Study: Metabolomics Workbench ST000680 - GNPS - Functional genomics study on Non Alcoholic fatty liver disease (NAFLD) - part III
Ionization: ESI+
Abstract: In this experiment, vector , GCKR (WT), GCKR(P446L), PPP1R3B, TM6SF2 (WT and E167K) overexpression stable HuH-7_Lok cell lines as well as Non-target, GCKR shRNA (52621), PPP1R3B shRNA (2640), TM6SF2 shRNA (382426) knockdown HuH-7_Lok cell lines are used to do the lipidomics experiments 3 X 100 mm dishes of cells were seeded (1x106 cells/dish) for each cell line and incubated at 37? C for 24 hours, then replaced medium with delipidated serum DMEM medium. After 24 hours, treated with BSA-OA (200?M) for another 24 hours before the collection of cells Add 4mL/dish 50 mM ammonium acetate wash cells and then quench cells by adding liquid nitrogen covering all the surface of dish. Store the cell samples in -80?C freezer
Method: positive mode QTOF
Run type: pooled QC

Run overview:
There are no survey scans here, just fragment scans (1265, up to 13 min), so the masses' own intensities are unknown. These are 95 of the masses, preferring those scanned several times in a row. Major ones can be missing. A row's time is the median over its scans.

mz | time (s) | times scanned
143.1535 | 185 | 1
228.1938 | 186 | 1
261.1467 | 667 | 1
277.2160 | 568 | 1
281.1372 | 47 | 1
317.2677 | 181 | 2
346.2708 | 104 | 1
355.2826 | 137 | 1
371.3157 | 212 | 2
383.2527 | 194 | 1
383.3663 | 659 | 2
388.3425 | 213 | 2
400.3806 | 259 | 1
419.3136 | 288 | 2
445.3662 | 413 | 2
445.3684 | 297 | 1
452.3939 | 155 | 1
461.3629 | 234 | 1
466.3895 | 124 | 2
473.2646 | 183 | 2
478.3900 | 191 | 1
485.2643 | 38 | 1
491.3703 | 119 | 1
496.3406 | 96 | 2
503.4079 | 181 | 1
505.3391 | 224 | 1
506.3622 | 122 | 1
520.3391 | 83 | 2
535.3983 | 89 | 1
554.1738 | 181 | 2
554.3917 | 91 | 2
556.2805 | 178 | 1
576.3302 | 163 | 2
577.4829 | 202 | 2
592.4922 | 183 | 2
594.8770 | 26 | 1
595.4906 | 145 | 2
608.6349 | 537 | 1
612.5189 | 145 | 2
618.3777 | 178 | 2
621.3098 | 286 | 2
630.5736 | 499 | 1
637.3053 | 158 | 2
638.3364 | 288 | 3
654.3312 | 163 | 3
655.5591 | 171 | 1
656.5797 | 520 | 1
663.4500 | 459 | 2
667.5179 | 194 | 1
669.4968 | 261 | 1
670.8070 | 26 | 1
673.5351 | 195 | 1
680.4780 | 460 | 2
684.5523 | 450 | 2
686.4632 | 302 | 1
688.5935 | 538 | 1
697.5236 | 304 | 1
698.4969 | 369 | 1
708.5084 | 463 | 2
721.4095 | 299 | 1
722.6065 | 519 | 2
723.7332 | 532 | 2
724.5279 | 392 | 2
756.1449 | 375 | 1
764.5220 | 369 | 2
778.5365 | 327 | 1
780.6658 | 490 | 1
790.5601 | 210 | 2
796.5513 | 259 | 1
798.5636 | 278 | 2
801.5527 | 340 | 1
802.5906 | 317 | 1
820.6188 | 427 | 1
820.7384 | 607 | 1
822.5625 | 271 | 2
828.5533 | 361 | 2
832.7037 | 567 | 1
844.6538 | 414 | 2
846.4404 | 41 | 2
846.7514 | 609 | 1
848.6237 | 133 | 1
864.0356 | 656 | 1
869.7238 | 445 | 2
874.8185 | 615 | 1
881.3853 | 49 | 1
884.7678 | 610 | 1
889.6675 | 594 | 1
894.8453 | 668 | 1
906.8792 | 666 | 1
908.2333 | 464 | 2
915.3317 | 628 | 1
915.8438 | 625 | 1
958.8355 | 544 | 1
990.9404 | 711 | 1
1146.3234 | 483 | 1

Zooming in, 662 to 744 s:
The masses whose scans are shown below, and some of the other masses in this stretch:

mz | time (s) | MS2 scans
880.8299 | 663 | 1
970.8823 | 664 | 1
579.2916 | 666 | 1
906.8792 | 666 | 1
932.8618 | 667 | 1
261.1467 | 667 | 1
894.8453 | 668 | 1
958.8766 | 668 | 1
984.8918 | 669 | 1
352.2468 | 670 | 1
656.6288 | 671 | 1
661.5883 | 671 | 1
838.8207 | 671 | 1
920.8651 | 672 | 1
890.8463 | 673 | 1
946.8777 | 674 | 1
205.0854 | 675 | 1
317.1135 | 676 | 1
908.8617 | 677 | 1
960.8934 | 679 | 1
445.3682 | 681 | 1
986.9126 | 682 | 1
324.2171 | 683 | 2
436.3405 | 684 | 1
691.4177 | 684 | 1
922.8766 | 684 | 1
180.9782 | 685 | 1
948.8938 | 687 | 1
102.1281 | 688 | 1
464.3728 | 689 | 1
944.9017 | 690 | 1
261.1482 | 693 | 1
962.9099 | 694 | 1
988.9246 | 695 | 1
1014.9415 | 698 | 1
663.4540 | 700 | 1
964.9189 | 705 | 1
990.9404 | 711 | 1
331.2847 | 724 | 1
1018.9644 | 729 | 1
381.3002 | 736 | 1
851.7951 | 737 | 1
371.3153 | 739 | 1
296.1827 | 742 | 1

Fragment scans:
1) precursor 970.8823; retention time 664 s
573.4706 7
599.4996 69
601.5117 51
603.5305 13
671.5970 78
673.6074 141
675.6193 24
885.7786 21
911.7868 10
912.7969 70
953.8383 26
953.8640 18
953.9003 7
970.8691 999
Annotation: Composition C62H116NO6+; not identified further.
Assigned peaks: 599.4996 C39H67O4+ | 603.5305 C39H71O4+ | 671.5970 C44H79O4+ | 675.6193 C43H81NO4+• | 885.7786 C56H103NO6+• | 912.7969 C58H106NO6+ | 970.8691 C62H116NO6+ precursor

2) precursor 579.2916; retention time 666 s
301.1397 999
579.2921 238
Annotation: Composition C32H44NaO8+; not identified further.
Assigned peaks: 301.1397 C16H22NaO4+ | 579.2921 C32H44NaO8+ precursor

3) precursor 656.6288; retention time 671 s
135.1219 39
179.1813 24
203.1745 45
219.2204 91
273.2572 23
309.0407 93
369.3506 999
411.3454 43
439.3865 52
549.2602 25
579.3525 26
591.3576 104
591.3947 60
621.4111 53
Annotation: [M+NH4]+ of CE 17:0, C44H78O2 (rule-based lipid annotation).
Assigned peaks: 369.3506 C27H45+

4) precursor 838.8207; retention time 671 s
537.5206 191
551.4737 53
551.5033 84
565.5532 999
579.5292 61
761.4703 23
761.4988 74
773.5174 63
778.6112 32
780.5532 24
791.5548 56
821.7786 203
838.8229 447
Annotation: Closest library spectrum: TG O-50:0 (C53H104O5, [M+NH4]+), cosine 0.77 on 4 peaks; too weak to name it.

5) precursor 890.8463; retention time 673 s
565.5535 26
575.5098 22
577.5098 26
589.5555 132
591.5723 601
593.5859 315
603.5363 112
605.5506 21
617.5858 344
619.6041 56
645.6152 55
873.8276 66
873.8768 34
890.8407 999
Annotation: C57H108O5, [M+NH4]+: TG O-54:2 or an isomer (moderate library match). Only the total of carbons and double bonds is known.
Assigned peaks: 591.5723 C39H75O3+ | 617.5858 C41H77O3+

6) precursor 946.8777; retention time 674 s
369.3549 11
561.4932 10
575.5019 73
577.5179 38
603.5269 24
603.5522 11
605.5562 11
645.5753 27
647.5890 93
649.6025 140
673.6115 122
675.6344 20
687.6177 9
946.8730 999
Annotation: Composition C60H116NO6+; not identified further.
Assigned peaks: 575.5019 C37H67O4+ | 577.5179 C37H69O4+ | 603.5522 C36H75O6+ | 673.6115 C44H81O4+ | 946.8730 C60H116NO6+ precursor

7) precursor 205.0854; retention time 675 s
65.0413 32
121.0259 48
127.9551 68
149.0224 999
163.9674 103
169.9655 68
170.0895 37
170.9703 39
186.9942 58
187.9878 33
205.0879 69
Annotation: [M+H-H2O]+ of C12H14O4; probably Monobutyl phthalate, CCCCOC(=O)c1ccccc1C(=O)O or a near isomer.
Chance of each structure for C12H14O4 [M+H-H2O]+: Monobutyl phthalate, CCCCOC(=O)c1ccccc1C(=O)O 39% | other 61%
Assigned peaks: 149.0224 C8H5O3+ | 205.0879 C12H13O3+ precursor

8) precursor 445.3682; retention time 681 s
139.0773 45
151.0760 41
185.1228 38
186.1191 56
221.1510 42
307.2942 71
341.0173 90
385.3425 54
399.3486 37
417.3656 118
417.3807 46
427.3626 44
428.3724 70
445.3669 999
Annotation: Tentative composition C29H49O3+. This spectrum alone may not be enough to confirm it.

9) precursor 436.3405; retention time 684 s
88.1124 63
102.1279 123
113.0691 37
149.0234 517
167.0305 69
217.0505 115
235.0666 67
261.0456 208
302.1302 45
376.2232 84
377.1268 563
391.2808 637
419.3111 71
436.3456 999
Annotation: Fragments with one fitting formula: 102.1279 C6H16N+, 88.1124 C5H14N+.

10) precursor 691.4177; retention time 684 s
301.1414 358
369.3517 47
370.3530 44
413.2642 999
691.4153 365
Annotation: Tentative composition C40H60NaO8+.
Assigned peaks: 369.3517 C27H45+ | 413.2642 C24H38NaO4+ | 691.4153 C40H60NaO8+ precursor

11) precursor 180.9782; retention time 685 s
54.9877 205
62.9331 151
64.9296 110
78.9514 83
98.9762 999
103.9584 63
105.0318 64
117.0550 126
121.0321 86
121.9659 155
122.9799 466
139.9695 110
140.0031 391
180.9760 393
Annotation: Reads as inorganic or metal-containing ion.

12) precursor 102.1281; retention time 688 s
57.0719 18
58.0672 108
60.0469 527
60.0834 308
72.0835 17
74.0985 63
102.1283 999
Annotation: Tentative composition C6H16N+.

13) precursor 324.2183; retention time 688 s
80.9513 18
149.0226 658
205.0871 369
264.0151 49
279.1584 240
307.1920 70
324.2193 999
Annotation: Precursor loses NH3 to 307.1920. Tentative formulas, best first: C18H30NO4+ 0.18.

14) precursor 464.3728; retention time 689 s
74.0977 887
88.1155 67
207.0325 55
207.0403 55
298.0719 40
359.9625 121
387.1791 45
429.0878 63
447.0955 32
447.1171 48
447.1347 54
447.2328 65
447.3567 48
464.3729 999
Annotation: Tentative composition C28H50NO4+. A better scan would help confirm this.

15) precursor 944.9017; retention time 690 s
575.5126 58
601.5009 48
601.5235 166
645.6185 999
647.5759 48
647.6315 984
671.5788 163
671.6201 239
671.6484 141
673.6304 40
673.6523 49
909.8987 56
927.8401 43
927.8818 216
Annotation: Tentative composition C61H118NO5+. Another ion of the same compound would help confirm this.
Assigned peaks: 645.6185 C43H81O3+ | 647.6315 C43H83O3+ | 671.6201 C44H81NO3+• | 673.6523 C45H85O3+

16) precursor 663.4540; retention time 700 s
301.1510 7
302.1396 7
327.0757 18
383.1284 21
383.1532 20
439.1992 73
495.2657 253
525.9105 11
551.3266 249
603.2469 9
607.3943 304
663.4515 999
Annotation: [M+H]+ of C42H63O4P; probably Tris(2,4-di-tert-butylphenyl)phosphate, CC(C)(C)c1ccc(OP(=O)(Oc2ccc(C(C)(C)C)cc2C(C)(C)C)Oc2ccc(C(C)(C)C)cc2C(C)(C)C)c(C(C)(C)C)c1 or a near isomer.
Chance of each structure for C42H63O4P [M+H]+: Tris(2,4-di-tert-butylphenyl)phosphate, CC(C)(C)c1ccc(OP(=O)(Oc2ccc(C(C)(C)C)cc2C(C)(C)C)Oc2ccc(C(C)(C)C)cc2C(C)(C)C)c(C(C)(C)C)c1 39% | tris(3,5-ditert-butylphenyl) phosphate, CC(C)(C)c1cc(OP(=O)(Oc2cc(C(C)(C)C)cc(C(C)(C)C)c2)Oc2cc(C(C)(C)C)cc(C(C)(C)C)c2)cc(C(C)(C)C)c1 4% | other 57%
Assigned peaks: 327.0757 C18H16O4P+ | 495.2657 C30H40O4P+ | 551.3266 C34H48O4P+ | 607.3943 C38H56O4P+ | 663.4515 C42H64O4P+ precursor

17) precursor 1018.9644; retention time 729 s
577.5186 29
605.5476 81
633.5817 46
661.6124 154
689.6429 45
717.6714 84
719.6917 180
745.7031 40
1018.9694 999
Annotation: Tentative composition C65H128NO6+.
Assigned peaks: 577.5186 C37H69O4+ | 605.5476 C39H73O4+ | 633.5817 C41H77O4+ | 661.6124 C43H81O4+ | 689.6429 C45H85O4+ | 717.6714 C47H89O4+ | 719.6917 C47H91O4+ | 745.7031 C49H93O4+ | 1018.9694 C65H128NO6+ precursor

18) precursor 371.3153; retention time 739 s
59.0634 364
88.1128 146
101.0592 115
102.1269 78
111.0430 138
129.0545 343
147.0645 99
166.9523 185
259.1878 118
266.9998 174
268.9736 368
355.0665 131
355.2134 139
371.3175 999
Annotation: Tentative composition C22H43O4+. This spectrum alone may not be enough to confirm it.

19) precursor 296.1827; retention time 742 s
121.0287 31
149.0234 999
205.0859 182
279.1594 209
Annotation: [M+NH4]+ of C16H22O4; probably Dibutyl phthalate, CCCCOC(=O)c1ccccc1C(=O)OCCCC or a near isomer.
Chance of each structure for C16H22O4 [M+NH4]+: Dibutyl phthalate, CCCCOC(=O)c1ccccc1C(=O)OCCCC 45% | Diisobutyl phthalate, CC(C)COC(=O)c1ccccc1C(=O)OCC(C)C 3% | other 52%
Assigned peaks: 149.0234 C8H5O3+ | 279.1594 C16H23O4+

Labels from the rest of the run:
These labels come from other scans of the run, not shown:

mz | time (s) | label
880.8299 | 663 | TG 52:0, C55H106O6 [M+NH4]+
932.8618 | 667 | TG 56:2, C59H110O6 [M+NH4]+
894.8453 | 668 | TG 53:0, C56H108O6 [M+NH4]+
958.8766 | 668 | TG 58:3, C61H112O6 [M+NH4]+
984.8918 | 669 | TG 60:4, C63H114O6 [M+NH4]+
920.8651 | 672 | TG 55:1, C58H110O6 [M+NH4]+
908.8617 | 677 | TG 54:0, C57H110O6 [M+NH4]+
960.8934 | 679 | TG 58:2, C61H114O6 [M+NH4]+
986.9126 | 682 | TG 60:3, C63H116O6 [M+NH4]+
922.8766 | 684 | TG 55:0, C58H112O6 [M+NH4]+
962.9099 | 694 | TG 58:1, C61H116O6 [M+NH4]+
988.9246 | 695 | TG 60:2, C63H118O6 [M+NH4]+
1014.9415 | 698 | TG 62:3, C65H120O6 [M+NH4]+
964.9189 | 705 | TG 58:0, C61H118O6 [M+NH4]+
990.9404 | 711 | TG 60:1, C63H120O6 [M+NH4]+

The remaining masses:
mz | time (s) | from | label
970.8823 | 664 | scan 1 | C62H116NO6+
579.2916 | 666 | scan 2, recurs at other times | C32H44NaO8+ (perhaps background, or a peak's tail)
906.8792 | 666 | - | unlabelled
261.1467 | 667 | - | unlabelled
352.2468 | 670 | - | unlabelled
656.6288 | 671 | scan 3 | CE 17:0, C44H78O2 [M+NH4]+
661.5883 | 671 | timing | probably [M+Na]+ of the molecule that gives 656.6288 (CE 17:0)
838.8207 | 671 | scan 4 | unlabelled
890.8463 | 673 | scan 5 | tentatively TG O-54:2 or an isomer, C57H108O5 [M+NH4]+
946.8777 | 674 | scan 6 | C60H116NO6+
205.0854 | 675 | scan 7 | likely Monobutyl phthalate or an isomer, C12H14O4 [M+H-H2O]+, usually a lab contaminant
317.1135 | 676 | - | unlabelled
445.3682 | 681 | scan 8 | tentatively C29H49O3+
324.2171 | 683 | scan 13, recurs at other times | unlabelled (perhaps background, or a peak's tail)
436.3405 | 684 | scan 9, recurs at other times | unlabelled (perhaps background, or a peak's tail)
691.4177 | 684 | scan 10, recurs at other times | tentatively C40H60NaO8+ (perhaps background, or a peak's tail)
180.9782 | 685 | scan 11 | probably an inorganic or metal-containing ion
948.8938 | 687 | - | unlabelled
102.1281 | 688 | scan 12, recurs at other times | tentatively C6H16N+ (perhaps background, or a peak's tail)
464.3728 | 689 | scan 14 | tentatively C28H50NO4+
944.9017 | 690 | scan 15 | tentatively C61H118NO5+
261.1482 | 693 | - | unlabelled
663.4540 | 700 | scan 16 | likely Tris(2,4-di-tert-butylphenyl)phosphate or an isomer, C42H63O4P [M+H]+, usually a lab contaminant
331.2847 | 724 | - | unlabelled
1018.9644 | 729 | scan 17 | tentatively C65H128NO6+
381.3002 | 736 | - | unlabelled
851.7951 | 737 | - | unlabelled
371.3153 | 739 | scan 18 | tentatively C22H43O4+
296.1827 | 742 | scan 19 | likely Dibutyl phthalate or an isomer, C16H22O4 [M+NH4]+, usually a lab contaminant

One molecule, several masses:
- At 671 s, 2 masses probably come from one molecule, CE 17:0 (C44H78O2): 656.6288 [M+NH4]+ and 661.5883 [M+Na]+.